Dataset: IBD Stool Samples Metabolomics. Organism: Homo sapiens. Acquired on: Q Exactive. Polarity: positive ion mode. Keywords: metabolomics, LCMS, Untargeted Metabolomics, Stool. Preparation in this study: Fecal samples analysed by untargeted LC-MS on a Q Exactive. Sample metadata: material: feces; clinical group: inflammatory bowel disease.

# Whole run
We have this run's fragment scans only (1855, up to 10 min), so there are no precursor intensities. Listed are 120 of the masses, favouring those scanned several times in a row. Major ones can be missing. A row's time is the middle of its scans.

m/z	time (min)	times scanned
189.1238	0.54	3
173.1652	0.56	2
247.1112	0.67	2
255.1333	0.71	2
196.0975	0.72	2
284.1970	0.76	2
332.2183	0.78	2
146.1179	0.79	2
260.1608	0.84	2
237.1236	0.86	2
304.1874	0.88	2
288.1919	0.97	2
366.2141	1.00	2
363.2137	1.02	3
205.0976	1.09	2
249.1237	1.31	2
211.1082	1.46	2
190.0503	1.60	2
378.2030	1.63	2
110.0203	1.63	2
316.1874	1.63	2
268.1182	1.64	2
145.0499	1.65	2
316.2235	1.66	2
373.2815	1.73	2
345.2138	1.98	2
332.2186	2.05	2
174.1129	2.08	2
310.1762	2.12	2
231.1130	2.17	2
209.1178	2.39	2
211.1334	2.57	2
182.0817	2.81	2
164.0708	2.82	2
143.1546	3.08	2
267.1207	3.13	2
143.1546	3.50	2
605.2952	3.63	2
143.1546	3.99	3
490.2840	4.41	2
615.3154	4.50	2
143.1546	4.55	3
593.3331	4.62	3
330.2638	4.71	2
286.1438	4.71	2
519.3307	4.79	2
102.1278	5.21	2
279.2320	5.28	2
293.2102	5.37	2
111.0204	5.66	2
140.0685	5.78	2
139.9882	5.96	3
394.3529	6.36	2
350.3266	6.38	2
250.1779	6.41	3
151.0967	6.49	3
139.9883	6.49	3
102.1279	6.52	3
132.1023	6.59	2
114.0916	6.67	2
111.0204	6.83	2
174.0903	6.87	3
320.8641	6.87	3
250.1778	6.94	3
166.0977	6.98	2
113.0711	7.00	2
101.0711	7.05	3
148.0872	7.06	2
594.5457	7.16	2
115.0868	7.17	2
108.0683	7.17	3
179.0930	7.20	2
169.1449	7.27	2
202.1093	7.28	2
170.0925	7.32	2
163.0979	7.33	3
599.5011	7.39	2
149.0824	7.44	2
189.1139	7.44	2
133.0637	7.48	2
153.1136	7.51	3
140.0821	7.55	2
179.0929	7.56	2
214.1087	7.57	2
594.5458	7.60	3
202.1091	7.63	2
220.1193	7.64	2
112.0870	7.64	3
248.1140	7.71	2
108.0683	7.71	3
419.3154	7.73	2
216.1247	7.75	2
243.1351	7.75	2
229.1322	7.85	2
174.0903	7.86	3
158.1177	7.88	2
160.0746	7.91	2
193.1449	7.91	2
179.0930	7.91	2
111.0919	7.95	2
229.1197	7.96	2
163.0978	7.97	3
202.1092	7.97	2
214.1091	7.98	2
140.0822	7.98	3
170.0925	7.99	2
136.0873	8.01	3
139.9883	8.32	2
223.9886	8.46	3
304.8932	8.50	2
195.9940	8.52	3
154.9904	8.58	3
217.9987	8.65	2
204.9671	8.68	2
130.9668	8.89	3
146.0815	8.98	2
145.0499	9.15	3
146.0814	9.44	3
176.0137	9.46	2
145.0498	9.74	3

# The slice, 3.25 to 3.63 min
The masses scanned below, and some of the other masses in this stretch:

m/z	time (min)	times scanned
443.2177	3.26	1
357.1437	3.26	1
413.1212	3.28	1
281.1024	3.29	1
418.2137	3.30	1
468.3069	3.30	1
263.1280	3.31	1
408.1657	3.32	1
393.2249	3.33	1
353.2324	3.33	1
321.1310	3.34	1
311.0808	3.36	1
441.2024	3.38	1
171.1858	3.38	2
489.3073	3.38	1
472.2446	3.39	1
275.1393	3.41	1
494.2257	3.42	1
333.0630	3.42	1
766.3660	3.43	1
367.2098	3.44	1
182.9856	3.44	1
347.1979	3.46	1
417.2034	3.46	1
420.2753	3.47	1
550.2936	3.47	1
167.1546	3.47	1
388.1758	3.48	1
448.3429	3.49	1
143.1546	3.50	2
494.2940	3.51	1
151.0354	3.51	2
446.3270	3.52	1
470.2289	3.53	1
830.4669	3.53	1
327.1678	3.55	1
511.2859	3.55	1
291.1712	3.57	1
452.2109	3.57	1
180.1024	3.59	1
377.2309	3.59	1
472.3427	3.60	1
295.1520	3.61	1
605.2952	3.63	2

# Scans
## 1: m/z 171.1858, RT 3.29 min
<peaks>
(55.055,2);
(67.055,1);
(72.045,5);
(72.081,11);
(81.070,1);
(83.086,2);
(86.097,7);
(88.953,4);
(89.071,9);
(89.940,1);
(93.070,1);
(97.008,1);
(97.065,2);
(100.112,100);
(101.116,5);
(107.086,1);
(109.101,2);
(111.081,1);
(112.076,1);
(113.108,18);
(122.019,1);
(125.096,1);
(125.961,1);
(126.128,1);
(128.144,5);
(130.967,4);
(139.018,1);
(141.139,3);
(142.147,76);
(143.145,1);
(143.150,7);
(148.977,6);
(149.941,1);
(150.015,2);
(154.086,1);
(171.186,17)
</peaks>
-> C10H23N2+; most likely C10H22N2 as [M+H]+. No structure assigned.
Structure candidates for C10H22N2 [M+H]+, most likely first: N,N,N',N'-tetraethylethene-1,2-diamine, CCN(C=CN(CC)CC)CC: 0.17; other: 0.83
Peak assignments: 72.081 = C4H10N+ (loss of C6H13N); 86.097 = C5H12N+ (loss of C5H11N); 100.112 = C6H14N+ (loss of C4H9N); 113.108 = C6H13N2+ (loss of C4H10); 128.144 = C8H18N+ (loss of C2H5N); 171.186 = precursor

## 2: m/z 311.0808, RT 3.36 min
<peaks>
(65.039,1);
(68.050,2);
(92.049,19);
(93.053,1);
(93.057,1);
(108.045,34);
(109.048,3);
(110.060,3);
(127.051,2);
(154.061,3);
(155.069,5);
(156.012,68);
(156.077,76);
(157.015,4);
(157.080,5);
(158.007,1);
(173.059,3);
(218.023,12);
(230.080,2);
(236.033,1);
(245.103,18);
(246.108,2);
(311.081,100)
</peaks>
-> [M+H]+, C12H14N4O4S, COc1cc(NS(=O)(=O)c2ccc(N)cc2)nc(OC)n1, Sulfadimethoxine [level 2] Ambiguous: Sulfadoxine (COc1ncnc(NS(=O)(=O)c2ccc(N)cc2)c1OC) fits too.
Peak assignments: 65.039 = C5H5+; 92.049 = C6H6N+; 108.045 = C6H6NO+; 110.060 = C6H8NO+; 127.051 = C5H7N2O2+ (loss of C7H8N2O2S); 154.061 = C6H8N3O2+ (loss of C6H7NO2S); 156.012 = C6H6NO2S+ (loss of C6H9N3O2); 156.077 = C6H10N3O2+ (loss of C6H5NO2S); 218.023 = C6H8N3O4S+ (loss of C6H7N); 245.103 = C12H13N4O2+ (loss of H2O2S); 311.081 = precursor

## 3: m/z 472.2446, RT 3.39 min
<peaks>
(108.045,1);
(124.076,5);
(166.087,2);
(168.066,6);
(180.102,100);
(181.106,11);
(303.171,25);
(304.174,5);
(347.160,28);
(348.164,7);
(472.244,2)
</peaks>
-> Tentative composition C25H34N3O6+. A better scan would help confirm this.
Peak assignments: 124.076 = C7H10NO+; 168.066 = C8H10NO3+; 180.102 = C10H14NO2+; 303.171 = C17H23N2O3+ (loss of C8H11NO3); 347.160 = C18H23N2O5+ (loss of C7H11NO); 472.244 = precursor

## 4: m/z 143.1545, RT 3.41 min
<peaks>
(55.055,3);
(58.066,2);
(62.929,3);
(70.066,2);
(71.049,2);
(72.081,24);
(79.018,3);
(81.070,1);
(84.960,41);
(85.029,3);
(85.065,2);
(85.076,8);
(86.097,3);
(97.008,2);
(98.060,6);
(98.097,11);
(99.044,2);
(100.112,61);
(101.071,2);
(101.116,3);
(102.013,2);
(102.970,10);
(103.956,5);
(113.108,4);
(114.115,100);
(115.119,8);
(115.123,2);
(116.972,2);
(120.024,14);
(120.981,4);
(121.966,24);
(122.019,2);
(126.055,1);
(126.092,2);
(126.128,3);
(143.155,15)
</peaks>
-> C8H19N2+; most likely C8H18N2 as [M+H]+. No structure assigned.
Peak assignments: 72.081 = C4H10N+ (loss of C4H9N); 85.076 = C4H9N2+ (loss of C4H10); 98.097 = C6H12N+ (loss of C2H7N); 100.112 = C6H14N+ (loss of C2H5N); 143.155 = precursor

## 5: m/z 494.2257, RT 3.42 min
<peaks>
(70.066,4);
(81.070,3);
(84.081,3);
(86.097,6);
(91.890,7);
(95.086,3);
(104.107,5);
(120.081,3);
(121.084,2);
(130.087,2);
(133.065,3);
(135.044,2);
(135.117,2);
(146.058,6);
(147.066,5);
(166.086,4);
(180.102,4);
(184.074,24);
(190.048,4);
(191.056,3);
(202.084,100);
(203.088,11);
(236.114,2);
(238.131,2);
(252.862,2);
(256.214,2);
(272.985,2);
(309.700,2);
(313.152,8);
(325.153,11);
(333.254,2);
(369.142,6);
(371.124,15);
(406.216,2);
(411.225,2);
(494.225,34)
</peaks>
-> Fragments with one fitting formula: 147.066 C6H11O4+, 104.107 C5H14NO+, 86.097 C5H12N+.

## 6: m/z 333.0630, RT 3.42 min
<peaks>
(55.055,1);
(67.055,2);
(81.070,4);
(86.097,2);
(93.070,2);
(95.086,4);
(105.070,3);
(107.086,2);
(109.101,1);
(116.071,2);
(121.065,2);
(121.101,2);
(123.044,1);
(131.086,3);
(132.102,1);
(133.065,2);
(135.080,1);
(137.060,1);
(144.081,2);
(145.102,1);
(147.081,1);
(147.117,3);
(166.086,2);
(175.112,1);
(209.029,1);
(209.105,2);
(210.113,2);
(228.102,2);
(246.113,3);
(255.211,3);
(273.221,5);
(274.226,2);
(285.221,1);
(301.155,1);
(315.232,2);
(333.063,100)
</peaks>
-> Appears at about the same time as scan 2, and together they fit one molecule, C12H14N4O4S, as [M+H]+ there and [M+Na]+ here. So this ion is probably C12H14N4NaO4S+.
Peak assignments: 55.055 = C4H7+; 67.055 = C5H7+; 81.070 = C6H9+; 93.070 = C7H9+; 95.086 = C7H11+; 105.070 = C8H9+; 107.086 = C8H11+; 109.101 = C8H13+; 116.071 = C5H10NO2+; 121.065 = C8H9O+; 121.101 = C9H13+; 123.044 = C7H7O2+; 131.086 = C10H11+; 133.065 = C9H9O+ (loss of C3H5N4NaO3S); 135.080 = C9H11O+ (loss of C3H3N4NaO3S); 137.060 = C8H9O2+ (loss of C4H5N4NaO2S); 144.081 = C10H10N+ (loss of C2H4N3NaO4S); 147.081 = C10H11O+ (loss of C2H3N4NaO3S); 166.086 = C9H12NO2+ (loss of C3H2N3NaO2S); 209.029 = C5H6N4NaO4+ (loss of C7H8S); 333.063 = precursor

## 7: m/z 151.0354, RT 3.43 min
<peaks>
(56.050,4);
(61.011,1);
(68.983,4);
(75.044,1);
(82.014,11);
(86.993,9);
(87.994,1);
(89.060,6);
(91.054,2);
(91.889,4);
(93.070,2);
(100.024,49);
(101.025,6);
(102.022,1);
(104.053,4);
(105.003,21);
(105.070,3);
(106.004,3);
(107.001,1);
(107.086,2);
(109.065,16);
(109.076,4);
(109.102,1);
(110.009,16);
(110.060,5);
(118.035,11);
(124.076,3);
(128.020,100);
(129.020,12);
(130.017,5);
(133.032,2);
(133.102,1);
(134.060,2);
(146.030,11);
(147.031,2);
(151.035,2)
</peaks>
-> Reads as magnesium adduct ion (MgC5H7N2O2+).

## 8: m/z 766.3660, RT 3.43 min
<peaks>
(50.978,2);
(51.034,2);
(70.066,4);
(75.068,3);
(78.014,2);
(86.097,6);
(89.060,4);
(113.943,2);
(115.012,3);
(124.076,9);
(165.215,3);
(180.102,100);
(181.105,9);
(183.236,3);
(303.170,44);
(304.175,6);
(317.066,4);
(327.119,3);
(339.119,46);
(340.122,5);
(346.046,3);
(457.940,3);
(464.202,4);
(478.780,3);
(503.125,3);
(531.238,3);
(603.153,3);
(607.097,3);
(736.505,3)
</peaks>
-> Fragments with one fitting formula: 124.076 C7H10NO+, 86.097 C5H12N+.

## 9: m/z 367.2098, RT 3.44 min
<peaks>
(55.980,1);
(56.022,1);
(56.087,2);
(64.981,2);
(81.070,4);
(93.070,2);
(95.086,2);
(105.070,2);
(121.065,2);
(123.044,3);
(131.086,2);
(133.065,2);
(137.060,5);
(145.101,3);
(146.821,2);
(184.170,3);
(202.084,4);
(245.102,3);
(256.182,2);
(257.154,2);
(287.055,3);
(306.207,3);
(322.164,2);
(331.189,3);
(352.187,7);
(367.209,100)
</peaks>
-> Tentative composition C18H32NaO6+. A better scan would help confirm this.
Peak assignments: 81.070 = C6H9+; 93.070 = C7H9+; 95.086 = C7H11+; 105.070 = C8H9+; 121.065 = C8H9O+; 123.044 = C7H7O2+; 131.086 = C10H11+; 133.065 = C9H9O+; 137.060 = C8H9O2+; 145.101 = C11H13+; 245.102 = C11H17O6+ (loss of C7H15Na); 257.154 = C17H21O2+; 367.209 = precursor

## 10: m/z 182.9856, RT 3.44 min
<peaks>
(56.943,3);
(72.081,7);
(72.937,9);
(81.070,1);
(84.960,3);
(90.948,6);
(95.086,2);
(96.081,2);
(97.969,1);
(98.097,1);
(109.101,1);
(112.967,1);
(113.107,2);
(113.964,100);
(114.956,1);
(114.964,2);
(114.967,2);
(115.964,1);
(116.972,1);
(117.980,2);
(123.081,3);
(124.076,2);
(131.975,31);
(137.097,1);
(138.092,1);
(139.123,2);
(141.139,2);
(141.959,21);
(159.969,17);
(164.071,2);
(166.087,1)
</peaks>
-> Reads as inorganic or metal-containing ion.

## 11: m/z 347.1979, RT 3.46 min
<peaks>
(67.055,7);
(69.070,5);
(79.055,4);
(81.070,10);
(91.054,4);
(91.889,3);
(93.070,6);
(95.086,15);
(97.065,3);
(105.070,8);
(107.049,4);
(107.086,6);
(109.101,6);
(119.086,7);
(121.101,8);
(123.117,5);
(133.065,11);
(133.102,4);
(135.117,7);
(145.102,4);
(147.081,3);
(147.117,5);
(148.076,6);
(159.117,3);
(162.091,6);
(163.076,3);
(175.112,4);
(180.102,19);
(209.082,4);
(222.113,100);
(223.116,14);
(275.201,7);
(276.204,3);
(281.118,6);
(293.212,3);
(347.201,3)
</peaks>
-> Fragments with one fitting formula: 135.117 C10H15+, 121.101 C9H13+, 119.086 C9H11+, 109.101 C8H13+, 107.086 C8H11+, 105.070 C8H9+, 95.086 C7H11+, 93.070 C7H9+, 81.070 C6H9+, 69.070 C5H9+, 67.055 C5H7+. Candidate ion formulas, none certain: C19H27N2O4+, score 0.10.

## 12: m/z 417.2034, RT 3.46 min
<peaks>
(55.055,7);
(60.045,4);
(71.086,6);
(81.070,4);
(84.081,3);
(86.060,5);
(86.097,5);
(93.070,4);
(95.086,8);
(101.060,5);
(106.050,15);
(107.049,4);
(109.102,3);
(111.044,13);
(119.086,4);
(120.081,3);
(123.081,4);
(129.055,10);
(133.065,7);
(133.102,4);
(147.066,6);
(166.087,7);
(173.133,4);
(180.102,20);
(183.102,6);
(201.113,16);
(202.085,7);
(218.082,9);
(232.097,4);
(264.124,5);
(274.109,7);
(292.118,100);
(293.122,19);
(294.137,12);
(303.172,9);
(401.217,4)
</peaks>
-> Fragments with one fitting formula: 166.087 C9H12NO2+, 129.055 C6H9O3+, 111.044 C6H7O2+, 106.050 C3H8NO3+, 101.060 C5H9O2+, 95.086 C7H11+, 71.086 C5H11+, 55.055 C4H7+. Candidate ion formulas, none certain: C22H29N2O6+, score 0.12.

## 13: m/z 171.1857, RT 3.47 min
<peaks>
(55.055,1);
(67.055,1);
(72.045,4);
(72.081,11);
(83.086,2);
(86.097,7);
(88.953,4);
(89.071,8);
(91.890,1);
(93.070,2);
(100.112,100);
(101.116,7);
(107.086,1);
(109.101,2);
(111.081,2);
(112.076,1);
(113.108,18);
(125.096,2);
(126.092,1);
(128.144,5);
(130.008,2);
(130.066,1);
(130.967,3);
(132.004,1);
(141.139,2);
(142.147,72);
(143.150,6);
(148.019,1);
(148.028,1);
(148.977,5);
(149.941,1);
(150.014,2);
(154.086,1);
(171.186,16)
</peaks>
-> C10H23N2+; most likely C10H22N2 as [M+H]+. No structure assigned.
Structure candidates for C10H22N2 [M+H]+, most likely first: N,N,N',N'-tetraethylethene-1,2-diamine, CCN(C=CN(CC)CC)CC: 0.17; other: 0.83
Peak assignments: 72.081 = C4H10N+ (loss of C6H13N); 86.097 = C5H12N+ (loss of C5H11N); 100.112 = C6H14N+ (loss of C4H9N); 113.108 = C6H13N2+ (loss of C4H10); 128.144 = C8H18N+ (loss of C2H5N); 171.186 = precursor

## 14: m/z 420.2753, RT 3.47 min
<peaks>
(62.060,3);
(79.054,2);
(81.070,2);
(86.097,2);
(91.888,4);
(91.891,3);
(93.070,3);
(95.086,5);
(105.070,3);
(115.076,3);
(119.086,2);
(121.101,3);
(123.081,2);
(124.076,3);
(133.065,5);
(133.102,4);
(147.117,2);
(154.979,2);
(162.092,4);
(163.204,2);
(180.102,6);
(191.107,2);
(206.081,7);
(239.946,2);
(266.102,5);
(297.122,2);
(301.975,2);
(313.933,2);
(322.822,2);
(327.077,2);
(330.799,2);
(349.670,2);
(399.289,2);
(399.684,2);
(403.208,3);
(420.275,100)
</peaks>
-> Tentative composition C24H38NO5+.
Peak assignments: 62.060 = C2H8NO+; 79.054 = C6H7+; 81.070 = C6H9+; 86.097 = C5H12N+; 93.070 = C7H9+; 95.086 = C7H11+; 105.070 = C8H9+; 115.076 = C6H11O2+; 119.086 = C9H11+; 121.101 = C9H13+; 123.081 = C8H11O+; 124.076 = C7H10NO+; 133.065 = C9H9O+; 133.102 = C10H13+; 147.117 = C11H15+; 162.092 = C10H12NO+; 180.102 = C10H14NO2+; 191.107 = C12H15O2+; 206.081 = C11H12NO3+; 266.102 = C13H16NO5+ (loss of C11H22); 420.275 = precursor

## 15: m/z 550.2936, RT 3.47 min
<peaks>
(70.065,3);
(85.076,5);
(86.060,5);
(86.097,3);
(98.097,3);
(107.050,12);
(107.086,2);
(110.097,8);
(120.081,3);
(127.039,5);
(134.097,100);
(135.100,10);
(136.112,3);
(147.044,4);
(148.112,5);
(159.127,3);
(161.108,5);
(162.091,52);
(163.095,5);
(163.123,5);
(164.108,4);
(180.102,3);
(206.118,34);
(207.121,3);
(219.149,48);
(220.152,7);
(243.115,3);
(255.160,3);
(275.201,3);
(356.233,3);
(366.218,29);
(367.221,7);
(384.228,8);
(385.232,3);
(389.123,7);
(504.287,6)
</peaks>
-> Fragments with one fitting formula: 163.123 C10H15N2+, 161.108 C10H13N2+, 134.097 C9H12N+, 127.039 C6H7O3+, 110.097 C7H12N+, 107.050 C7H7O+, 85.076 C4H9N2+. Candidate ion formulas, none certain: C31H40N3O6+, score 0.10.

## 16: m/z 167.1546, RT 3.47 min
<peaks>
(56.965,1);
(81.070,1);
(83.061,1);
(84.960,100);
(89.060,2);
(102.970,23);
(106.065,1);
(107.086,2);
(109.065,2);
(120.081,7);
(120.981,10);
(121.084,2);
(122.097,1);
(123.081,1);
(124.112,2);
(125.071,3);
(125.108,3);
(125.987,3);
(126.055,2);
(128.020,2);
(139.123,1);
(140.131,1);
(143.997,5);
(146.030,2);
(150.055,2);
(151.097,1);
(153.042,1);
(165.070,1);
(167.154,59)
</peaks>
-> Tentative composition C10H19N2+. This spectrum alone may not be enough to confirm it. Some main peaks are unassigned, so the spectrum may be mixed.

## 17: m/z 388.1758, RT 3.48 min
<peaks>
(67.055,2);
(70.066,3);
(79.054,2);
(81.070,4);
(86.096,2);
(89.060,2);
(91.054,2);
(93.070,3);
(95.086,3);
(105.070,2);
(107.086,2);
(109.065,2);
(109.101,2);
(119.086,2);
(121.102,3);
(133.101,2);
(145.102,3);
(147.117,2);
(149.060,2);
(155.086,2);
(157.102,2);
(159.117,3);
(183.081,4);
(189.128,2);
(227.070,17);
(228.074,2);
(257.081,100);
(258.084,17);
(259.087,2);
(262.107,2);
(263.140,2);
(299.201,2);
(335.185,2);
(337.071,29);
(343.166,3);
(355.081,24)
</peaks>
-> Tentative composition C21H26NO6+.
Peak assignments: 227.070 = C14H11O3+ (loss of C7H15NO3); 257.081 = C15H13O4+ (loss of C6H13NO2)

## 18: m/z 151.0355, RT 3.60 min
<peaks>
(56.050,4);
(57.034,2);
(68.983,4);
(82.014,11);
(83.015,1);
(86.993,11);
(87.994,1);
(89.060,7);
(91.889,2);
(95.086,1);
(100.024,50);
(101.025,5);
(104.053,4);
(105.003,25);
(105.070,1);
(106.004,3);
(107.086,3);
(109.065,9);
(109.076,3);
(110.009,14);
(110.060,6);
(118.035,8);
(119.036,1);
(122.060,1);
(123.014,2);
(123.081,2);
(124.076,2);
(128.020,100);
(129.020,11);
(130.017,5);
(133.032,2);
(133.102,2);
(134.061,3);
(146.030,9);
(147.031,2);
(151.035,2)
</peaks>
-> Reads as magnesium adduct ion (MgC5H7N2O2+).

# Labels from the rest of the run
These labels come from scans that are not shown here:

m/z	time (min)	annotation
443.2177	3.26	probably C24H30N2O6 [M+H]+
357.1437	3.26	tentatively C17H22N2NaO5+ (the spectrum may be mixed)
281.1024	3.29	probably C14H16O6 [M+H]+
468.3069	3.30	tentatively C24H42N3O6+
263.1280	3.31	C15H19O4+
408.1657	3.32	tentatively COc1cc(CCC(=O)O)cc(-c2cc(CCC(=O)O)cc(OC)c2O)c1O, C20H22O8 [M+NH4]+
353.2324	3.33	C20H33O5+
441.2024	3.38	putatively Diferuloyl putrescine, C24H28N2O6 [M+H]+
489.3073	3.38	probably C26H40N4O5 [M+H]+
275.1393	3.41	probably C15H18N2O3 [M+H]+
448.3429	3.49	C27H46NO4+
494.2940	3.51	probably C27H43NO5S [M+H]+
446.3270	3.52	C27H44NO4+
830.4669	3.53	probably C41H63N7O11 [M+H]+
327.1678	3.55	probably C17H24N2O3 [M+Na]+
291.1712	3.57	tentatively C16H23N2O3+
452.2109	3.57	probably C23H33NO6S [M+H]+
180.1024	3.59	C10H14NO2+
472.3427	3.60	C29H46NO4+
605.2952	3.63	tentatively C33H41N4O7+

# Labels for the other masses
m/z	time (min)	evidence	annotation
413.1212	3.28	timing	probably [M+Na]+ of the molecule that gives 408.1657 (C20H22O8)
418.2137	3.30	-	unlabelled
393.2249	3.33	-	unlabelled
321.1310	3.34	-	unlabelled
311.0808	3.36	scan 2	putatively Sulfadimethoxine or an isomer, C12H14N4O4S [M+H]+, often an added standard
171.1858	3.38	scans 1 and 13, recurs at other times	probably C10H22N2 [M+H]+ (perhaps background, or a peak's tail)
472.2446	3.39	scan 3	tentatively C25H34N3O6+
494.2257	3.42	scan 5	unlabelled
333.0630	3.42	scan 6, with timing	probably [M+Na]+ of the molecule that gives 311.0808 (putatively Sulfadimethoxine or an isomer), often an added standard
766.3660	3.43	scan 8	unlabelled
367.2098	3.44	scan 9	tentatively C18H32NaO6+
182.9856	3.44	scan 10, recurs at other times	probably an inorganic or metal-containing ion (perhaps background, or a peak's tail)
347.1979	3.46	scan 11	unlabelled
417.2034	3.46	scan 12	unlabelled
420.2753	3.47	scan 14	tentatively C24H38NO5+
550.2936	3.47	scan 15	unlabelled
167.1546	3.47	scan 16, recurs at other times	tentatively C10H19N2+ (the spectrum may be mixed) (perhaps background, or a peak's tail)
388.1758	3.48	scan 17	tentatively C21H26NO6+
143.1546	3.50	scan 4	probably C8H18N2 [M+H]+
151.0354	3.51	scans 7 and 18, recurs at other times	probably a magnesium adduct ion (perhaps background, or a peak's tail)
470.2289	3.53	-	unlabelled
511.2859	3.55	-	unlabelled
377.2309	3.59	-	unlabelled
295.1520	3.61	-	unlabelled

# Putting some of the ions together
- At 3.32 min, 2 masses probably come from one molecule, tentatively COc1cc(CCC(=O)O)cc(-c2cc(CCC(=O)O)cc(OC)c2O)c1O (C20H22O8): 408.1657 [M+NH4]+ and 413.1212 [M+Na]+.
- At 3.36 min, 2 masses probably come from one molecule, putatively Sulfadimethoxine or an isomer (C12H14N4O4S), often an added standard: 311.0808 [M+H]+ and 333.0630 [M+Na]+.